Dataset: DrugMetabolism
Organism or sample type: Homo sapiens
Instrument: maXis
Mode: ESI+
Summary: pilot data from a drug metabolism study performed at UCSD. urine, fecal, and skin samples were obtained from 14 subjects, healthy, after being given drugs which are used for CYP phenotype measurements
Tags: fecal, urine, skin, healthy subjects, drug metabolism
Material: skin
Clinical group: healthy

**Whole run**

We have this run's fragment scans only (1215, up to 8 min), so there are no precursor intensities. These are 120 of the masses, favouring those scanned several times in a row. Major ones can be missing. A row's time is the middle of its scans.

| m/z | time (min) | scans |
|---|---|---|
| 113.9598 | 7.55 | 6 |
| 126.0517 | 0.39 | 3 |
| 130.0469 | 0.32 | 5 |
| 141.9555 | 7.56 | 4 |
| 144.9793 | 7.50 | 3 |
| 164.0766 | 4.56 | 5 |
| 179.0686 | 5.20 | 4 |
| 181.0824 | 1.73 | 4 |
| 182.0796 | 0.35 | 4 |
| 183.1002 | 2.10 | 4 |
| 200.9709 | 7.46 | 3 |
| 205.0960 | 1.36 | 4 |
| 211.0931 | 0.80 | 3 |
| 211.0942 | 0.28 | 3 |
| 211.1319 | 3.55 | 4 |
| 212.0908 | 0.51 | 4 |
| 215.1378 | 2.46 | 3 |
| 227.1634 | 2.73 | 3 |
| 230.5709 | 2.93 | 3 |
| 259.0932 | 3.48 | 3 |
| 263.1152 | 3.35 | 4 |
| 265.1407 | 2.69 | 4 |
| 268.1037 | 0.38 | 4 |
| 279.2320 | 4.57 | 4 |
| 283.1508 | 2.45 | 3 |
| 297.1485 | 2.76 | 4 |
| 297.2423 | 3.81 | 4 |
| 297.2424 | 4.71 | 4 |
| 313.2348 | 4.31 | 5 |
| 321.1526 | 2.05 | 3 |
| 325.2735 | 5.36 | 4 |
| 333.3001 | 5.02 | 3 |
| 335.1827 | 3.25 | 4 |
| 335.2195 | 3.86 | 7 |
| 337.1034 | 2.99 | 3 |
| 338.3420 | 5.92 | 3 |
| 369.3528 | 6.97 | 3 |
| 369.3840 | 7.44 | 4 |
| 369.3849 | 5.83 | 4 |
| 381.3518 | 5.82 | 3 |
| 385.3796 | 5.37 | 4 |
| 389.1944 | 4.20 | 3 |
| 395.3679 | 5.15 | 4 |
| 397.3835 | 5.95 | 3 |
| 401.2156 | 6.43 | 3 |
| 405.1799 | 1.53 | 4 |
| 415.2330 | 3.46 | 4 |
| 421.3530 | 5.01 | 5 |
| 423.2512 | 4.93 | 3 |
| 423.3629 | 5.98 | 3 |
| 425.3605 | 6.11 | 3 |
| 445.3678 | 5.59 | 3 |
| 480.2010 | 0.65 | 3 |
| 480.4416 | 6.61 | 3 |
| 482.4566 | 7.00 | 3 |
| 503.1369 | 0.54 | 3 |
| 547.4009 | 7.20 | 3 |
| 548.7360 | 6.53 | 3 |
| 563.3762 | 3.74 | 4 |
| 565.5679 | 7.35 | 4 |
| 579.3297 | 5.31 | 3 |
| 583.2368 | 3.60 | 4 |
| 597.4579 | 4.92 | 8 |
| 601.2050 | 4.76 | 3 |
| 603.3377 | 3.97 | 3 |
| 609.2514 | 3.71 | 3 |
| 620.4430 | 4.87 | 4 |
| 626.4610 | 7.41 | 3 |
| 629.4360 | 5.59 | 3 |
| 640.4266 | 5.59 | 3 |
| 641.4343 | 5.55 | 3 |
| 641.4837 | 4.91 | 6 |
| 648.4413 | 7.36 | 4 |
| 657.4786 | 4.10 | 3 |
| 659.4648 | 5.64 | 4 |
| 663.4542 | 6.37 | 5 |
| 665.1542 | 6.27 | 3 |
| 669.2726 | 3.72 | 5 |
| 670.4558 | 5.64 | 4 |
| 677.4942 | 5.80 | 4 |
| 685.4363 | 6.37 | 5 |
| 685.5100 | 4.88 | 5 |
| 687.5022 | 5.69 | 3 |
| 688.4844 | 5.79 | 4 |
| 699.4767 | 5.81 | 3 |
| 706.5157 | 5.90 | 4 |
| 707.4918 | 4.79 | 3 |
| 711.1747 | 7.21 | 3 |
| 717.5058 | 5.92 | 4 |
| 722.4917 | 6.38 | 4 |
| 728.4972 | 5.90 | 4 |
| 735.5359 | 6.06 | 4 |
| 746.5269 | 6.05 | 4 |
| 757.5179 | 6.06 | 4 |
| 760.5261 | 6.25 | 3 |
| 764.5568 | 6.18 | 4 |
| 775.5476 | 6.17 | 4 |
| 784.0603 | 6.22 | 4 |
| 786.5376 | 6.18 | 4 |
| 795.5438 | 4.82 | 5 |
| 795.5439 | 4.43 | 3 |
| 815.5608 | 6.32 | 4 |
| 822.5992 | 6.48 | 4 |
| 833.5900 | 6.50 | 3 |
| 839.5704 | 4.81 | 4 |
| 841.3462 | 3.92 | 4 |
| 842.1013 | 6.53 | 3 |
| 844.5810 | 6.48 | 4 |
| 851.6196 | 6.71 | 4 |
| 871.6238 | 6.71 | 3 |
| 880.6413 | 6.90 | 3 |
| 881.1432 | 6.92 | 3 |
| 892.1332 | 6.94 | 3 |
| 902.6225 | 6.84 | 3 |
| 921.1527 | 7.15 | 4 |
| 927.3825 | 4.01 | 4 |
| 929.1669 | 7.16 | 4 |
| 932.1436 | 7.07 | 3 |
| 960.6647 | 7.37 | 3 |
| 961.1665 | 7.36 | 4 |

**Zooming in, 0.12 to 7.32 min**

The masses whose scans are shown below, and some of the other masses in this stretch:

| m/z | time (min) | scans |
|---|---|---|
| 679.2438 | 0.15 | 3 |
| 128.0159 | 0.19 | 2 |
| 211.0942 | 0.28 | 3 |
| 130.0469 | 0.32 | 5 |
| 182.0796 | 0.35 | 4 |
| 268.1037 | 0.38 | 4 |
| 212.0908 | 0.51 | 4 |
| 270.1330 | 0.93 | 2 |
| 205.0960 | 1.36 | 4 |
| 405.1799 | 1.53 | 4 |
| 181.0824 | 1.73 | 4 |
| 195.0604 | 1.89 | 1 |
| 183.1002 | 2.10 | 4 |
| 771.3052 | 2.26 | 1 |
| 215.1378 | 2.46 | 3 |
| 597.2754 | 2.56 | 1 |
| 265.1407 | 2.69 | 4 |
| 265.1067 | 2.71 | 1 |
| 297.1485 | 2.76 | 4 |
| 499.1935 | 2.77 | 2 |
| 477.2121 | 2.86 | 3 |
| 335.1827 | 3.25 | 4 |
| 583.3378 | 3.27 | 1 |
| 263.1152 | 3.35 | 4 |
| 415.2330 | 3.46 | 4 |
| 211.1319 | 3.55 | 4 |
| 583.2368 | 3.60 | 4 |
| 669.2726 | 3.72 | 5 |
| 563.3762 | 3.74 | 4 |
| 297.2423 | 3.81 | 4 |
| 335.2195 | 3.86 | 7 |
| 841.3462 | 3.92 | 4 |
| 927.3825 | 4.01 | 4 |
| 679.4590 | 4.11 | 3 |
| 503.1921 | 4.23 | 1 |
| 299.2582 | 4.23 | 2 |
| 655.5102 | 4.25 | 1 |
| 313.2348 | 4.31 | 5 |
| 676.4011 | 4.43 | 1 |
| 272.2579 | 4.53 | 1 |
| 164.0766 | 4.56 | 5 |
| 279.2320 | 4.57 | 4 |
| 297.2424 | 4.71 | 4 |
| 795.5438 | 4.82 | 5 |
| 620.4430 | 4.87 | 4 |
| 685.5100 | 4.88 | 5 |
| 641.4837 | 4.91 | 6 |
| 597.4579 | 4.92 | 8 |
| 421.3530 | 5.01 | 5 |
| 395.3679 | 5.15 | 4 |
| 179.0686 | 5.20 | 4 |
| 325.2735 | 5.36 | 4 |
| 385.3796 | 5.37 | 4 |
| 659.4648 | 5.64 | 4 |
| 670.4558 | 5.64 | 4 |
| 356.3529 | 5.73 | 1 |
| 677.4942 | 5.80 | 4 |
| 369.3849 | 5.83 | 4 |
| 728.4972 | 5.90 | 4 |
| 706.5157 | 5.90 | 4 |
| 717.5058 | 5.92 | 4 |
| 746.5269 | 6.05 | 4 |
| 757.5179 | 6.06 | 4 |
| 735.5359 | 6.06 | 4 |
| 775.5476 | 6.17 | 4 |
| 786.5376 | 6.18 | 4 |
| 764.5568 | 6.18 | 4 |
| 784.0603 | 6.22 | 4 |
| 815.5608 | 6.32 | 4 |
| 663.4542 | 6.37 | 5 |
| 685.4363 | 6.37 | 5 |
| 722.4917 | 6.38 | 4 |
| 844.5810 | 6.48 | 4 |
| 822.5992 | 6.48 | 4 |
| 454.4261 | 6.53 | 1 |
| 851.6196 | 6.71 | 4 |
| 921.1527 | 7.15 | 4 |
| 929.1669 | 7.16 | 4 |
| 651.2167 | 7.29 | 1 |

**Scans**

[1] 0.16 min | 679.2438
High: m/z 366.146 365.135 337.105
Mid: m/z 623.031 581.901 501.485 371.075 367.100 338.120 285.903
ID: Formula candidates: C29H43O18+ 0.41.

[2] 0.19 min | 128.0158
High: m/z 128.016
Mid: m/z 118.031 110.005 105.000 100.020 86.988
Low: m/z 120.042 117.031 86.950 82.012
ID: The ion is C5H6NOS+.
Annotated peaks:
  100.020: C4H6NS+ loss of CO
  110.005: C5H4NS+ loss of H2O
  128.016: C5H6NOS+ precursor

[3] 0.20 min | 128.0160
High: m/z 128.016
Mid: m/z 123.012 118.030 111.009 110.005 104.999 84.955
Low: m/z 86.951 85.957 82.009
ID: Tentatively Pyrithione, On1ccccc1=S (C5H5NOS, [M+H]+).

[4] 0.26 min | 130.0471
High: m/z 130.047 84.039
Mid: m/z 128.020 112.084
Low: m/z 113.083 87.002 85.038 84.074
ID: The ion is C3H9NNaO3+. A better scan would help confirm this.

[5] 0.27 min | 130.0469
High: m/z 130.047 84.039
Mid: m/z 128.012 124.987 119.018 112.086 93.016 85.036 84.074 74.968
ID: The ion is C3H9NNaO3+. A better scan would help confirm this.

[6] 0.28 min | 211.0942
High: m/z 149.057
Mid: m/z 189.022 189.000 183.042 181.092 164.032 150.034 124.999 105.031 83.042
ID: Best ion formula, uncertain: C11H15O4+. A better scan would help confirm this. Much of the strong signal is not assigned to this ion.

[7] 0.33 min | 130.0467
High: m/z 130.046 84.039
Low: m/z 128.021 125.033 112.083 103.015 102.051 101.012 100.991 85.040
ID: The ion is C3H9NNaO3+. A better scan would help confirm this.

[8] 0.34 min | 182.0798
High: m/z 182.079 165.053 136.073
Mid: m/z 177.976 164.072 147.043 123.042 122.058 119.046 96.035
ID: The ion is C9H12NO3+. A better scan would help confirm this.

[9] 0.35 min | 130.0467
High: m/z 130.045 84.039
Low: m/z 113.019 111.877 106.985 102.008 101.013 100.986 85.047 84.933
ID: The ion is C3H9NNaO3+. A better scan would help confirm this.

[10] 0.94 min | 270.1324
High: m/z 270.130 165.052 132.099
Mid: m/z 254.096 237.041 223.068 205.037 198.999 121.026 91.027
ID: The ion is C13H20NO5+. A better scan would help confirm this.

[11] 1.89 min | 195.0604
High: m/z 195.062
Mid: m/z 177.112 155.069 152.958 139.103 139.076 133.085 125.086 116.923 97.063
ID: Best ion formula, uncertain: C8H12NaO4+. A better scan would help confirm this.

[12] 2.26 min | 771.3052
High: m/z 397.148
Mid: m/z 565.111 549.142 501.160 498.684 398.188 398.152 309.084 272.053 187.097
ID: The ion is C34H52NaO18+. A better scan would help confirm this.
Annotated peaks:
  187.097: C9H15O4+

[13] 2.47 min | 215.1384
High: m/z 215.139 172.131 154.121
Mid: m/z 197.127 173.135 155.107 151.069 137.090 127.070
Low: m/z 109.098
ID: Likely formula C10H18N2O3 ([M+H]+, ion C10H19N2O3+).
Annotated peaks:
  137.090: C4H13N2O3+ loss of C6H6
  154.121: C9H16NO+ loss of CH3NO2
  155.107: C9H15O2+ loss of CH4N2O
  172.131: C9H18NO2+ loss of HNCO
  197.127: C10H17N2O2+ loss of H2O
  215.139: C10H19N2O3+ precursor
Structure candidates for C10H18N2O3 [M+H]+, most likely first:
  Dethiobiotin, CC1NC(=O)NC1CCCCCC(=O)O (38%)
  2-[1-[(carbamoylamino)methyl]cyclohexyl]acetic acid, NC(=O)NCC1(CC(=O)O)CCCCC1 (16%)
  something else (46%)

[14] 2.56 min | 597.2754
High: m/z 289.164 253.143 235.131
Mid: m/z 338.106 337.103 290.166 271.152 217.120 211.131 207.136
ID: Likely formula C26H44O15 ([M+H]+, ion C26H45O15+).
Annotated peaks:
  207.136: C13H19O2+
  211.131: C12H19O3+
  217.120: C14H17O2+
  235.131: C14H19O3+
  253.143: C14H21O4+
  271.152: C14H23O5+
  289.164: C14H25O6+

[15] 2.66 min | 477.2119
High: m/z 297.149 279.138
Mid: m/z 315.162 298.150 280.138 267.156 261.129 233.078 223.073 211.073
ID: Likely formula C25H32O9 ([M+H]+, ion C25H33O9+).
Annotated peaks:
  211.073: C14H11O2+
  223.073: C15H11O2+
  233.078: C13H13O4+
  267.156: C15H23O4+
  279.138: C19H19O2+
  297.149: C19H21O3+

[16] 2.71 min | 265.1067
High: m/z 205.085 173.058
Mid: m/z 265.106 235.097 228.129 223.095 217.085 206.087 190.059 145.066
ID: The ion is C14H17O5+.
Annotated peaks:
  173.058: C11H9O2+ loss of C3H8O3
  205.085: C12H13O3+ loss of C2H4O2
  217.085: C13H13O3+ loss of CH4O2
  223.095: C12H15O4+ loss of C2H2O
  235.097: C13H15O4+ loss of CH2O
  265.106: C14H17O5+ precursor
Structure candidates for C14H16O5 [M+H]+, most likely first:
  COC(=O)C=CC=Cc1cc(OC)c(O)c(OC)c1 (13%)
  something else (87%)

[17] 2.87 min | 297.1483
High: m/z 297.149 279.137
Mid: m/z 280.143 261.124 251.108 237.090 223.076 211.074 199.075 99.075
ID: The ion is C19H21O3+.
Annotated peaks:
  199.075: C13H11O2+ loss of C6H10O
  211.074: C14H11O2+ loss of C5H10O
  223.076: C15H11O2+ loss of C4H10O
  237.090: C16H13O2+ loss of C3H8O
  261.124: C19H17O+ loss of 2 H2O
  279.137: C19H19O2+ loss of H2O
  297.149: C19H21O3+ precursor

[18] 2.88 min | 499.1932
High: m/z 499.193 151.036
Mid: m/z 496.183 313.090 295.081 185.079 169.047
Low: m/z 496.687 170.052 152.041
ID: Likely formula C25H32O9 ([M+Na]+, ion C25H32NaO9+). This ion alone may not settle the call.
Annotated peaks:
  151.036: C6H8NaO3+
  169.047: C6H10NaO4+
  295.081: C14H15O7+
  499.193: C25H32NaO9+ precursor

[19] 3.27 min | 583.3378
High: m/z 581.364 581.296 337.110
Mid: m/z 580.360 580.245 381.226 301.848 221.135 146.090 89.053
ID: By mass alone: 146.090 C5H12N3O2+.

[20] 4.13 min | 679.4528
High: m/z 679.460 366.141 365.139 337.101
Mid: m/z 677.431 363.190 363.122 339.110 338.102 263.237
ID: Best ion formula, uncertain: C33H68NaO12+. This ion alone may not settle the call.

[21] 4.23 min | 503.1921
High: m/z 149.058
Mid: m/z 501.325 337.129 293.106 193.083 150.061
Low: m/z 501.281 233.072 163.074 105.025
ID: Likely formula C26H30O10 ([M+H]+, ion C26H31O10+).
Annotated peaks:
  149.058: C9H9O2+
  193.083: C11H13O3+
  337.129: C17H21O7+
Structure candidates for C26H30O10 [M+H]+, most likely first:
  O=C(CCC(=O)OCCOCCOC(=O)c1ccccc1)OCCOCCOC(=O)c1ccccc1 (in silico) (22%)
  something else (78%)

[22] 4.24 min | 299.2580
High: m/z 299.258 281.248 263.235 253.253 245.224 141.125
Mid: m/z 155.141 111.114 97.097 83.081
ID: The ion is C18H35O3+.
Annotated peaks:
  141.125: C9H17O+
  155.141: C10H19O+
  245.224: C18H29+ loss of 3 H2O
  253.253: C17H33O+ loss of CH2O2
  263.235: C18H31O+ loss of 2 H2O
  281.248: C18H33O2+ loss of H2O
  299.258: C18H35O3+ precursor
Structure candidates for C18H34O3 [M+H]+, most likely first:
  9-Oxooctadecanoic acid, CCCCCCCCCC(=O)CCCCCCCC(=O)O (6%)
  FA 18:1+1O, CCCCCCCCC1OC1CCCCCCCC(=O)O (4%)
  10-Oxooctadecanoic acid, CCCCCCCCC(=O)CCCCCCCCC(=O)O (3%)
  something else (87%)

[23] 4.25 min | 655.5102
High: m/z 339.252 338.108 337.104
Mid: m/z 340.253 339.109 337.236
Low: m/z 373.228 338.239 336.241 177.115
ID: The ion is C36H72NaO8+.

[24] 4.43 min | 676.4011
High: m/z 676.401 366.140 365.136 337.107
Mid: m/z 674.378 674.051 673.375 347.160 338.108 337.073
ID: Formula candidates: C44H54NO5+ 0.16.

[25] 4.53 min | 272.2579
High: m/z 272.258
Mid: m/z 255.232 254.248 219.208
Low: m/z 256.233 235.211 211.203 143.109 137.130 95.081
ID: Likely formula C16H33NO2 ([M+H]+, ion C16H34NO2+).
Annotated peaks:
  211.203: C14H27O+ loss of C2H7NO
  219.208: C16H27+ loss of 2 H2O + NH3
  254.248: C16H32NO+ loss of H2O
  255.232: C16H31O2+ loss of NH3
  272.258: C16H34NO2+ precursor
Structure candidates for C16H33NO2 [M+H]+, most likely first:
  Myristoyl Ethanolamide, CCCCCCCCCCCCCC(=O)NCCO (42%)
  something else (58%)

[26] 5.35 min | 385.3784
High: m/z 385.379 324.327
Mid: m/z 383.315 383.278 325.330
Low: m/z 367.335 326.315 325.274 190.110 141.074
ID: Likely formula C23H48N2O2 ([M+H]+, ion C23H49N2O2+). A better scan would help confirm this.
Annotated peaks:
  324.327: C21H42NO+ loss of C2H7NO
  385.379: C23H49N2O2+ precursor
Structure candidates for C23H48N2O2 [M+H]+, most likely first:
  N,N-dimethyl-3-(octadecanoylamino)propan-1-amine oxide, CCCCCCCCCCCCCCCCCC(=O)NCCC[N+](C)(C)[O-] (31%)
  something else (69%)

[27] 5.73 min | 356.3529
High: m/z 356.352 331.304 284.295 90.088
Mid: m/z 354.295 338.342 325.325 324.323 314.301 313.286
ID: The ion is C22H46NO2+.
Annotated peaks:
  284.295: C18H38NO+ loss of C4H8O
  314.301: C19H40NO2+ loss of C3H6
  324.323: C21H42NO+ loss of CH4O
  338.342: C22H44NO+ loss of H2O
  356.352: C22H46NO2+ precursor

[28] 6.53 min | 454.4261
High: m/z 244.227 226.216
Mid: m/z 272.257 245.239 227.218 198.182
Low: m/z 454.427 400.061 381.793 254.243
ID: Likely formula C28H55NO3 ([M+H]+, ion C28H56NO3+). Likely class: Fatty Acyls.
Annotated peaks:
  198.182: C12H24NO+
  226.216: C14H28NO+
  244.227: C14H30NO2+
  272.257: C16H34NO2+
  454.427: C28H56NO3+ precursor
Structure candidates for C28H55NO3 [M+H]+, most likely first:
  CCCCCCCCCCCCCC(=O)OCCNC(=O)CCCCCCCCCCC (in silico) (16%)
  N-dodecanoyl-N-(2-hydroxyethyl)tetradecanamide, CCCCCCCCCCCCCC(=O)N(CCO)C(=O)CCCCCCCCCCC (4%)
  something else (80%)

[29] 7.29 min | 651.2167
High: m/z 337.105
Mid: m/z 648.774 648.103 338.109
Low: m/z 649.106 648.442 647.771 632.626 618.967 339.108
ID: The ion is C36H36NaO10+.

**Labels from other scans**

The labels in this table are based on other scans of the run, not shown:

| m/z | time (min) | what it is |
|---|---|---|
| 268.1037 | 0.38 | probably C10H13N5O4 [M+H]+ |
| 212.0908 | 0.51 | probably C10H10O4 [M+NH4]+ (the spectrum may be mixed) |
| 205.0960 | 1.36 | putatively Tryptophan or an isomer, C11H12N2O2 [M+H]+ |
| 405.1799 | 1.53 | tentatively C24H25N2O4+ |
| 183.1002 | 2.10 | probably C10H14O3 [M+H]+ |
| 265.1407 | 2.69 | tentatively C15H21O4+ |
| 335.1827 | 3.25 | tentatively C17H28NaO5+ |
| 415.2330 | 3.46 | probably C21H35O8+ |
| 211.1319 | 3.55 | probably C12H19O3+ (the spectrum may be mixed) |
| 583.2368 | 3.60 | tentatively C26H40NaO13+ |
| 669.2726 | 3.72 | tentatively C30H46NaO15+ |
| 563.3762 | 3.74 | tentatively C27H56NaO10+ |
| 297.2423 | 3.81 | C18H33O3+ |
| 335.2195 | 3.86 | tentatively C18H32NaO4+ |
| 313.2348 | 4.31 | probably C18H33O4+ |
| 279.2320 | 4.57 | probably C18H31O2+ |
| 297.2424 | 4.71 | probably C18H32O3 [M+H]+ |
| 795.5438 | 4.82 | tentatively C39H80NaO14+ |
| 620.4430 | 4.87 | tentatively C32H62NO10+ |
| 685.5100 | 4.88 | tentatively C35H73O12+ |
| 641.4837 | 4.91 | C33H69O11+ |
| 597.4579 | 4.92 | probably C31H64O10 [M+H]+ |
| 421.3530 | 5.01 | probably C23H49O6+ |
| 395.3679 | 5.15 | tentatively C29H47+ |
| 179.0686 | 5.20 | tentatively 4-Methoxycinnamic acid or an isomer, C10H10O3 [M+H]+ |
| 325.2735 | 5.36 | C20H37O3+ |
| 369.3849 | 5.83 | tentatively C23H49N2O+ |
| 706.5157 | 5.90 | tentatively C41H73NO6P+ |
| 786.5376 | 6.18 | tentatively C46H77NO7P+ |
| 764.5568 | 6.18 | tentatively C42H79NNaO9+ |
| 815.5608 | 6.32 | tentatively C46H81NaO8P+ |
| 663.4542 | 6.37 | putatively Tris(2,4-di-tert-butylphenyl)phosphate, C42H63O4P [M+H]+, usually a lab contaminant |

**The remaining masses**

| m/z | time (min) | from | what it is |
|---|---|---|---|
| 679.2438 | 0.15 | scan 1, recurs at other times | unlabelled (perhaps background, or a peak's tail) |
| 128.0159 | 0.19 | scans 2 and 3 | tentatively Pyrithione, C5H5NOS [M+H]+ |
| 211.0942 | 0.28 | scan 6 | tentatively C11H15O4+ (the spectrum may be mixed) |
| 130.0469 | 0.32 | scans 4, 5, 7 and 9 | probably C3H9NNaO3+ |
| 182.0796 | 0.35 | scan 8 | probably C9H12NO3+ |
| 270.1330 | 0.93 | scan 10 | probably C13H20NO5+ |
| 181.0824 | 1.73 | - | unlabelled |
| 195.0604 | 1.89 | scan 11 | tentatively C8H12NaO4+ |
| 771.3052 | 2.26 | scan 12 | probably C34H52NaO18+ |
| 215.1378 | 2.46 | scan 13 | probably C10H18N2O3 [M+H]+ |
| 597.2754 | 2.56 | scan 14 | probably C26H44O15 [M+H]+ |
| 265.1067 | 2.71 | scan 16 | C14H17O5+ |
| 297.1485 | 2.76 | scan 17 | C19H21O3+ |
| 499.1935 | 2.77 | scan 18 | probably C25H32O9 [M+Na]+ |
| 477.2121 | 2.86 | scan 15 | probably C25H32O9 [M+H]+ |
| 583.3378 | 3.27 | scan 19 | unlabelled |
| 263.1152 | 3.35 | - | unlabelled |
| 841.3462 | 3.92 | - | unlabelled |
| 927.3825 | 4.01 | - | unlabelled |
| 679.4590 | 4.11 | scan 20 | tentatively C33H68NaO12+ |
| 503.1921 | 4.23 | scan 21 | probably C26H30O10 [M+H]+ |
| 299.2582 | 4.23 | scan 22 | C18H35O3+ |
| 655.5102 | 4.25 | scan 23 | probably C36H72NaO8+ |
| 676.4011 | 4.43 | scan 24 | unlabelled |
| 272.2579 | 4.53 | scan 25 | probably C16H33NO2 [M+H]+ |
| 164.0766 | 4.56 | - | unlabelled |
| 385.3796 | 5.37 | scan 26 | probably C23H48N2O2 [M+H]+ |
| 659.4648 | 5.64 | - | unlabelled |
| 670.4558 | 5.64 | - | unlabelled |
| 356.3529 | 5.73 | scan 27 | C22H46NO2+ |
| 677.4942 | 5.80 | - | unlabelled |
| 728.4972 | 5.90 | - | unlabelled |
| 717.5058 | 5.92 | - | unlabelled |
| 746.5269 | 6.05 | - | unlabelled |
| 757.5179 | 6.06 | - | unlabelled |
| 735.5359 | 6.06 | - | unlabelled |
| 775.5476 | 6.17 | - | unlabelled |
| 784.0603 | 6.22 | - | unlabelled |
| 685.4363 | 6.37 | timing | probably [M+Na]+ of the molecule that gives 663.4542 (putatively Tris(2,4-di-tert-butylphenyl)phosphate), usually a lab contaminant |
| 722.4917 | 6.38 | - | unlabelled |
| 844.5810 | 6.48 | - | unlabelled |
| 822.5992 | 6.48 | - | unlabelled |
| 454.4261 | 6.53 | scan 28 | probably C28H55NO3 [M+H]+ |
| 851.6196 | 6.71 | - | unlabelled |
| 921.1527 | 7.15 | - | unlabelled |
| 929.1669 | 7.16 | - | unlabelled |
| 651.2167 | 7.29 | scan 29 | C36H36NaO10+ |

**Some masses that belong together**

- At 6.37 min, 2 masses probably come from one molecule, putatively Tris(2,4-di-tert-butylphenyl)phosphate (C42H63O4P), usually a lab contaminant: 663.4542 [M+H]+ and 685.4363 [M+Na]+.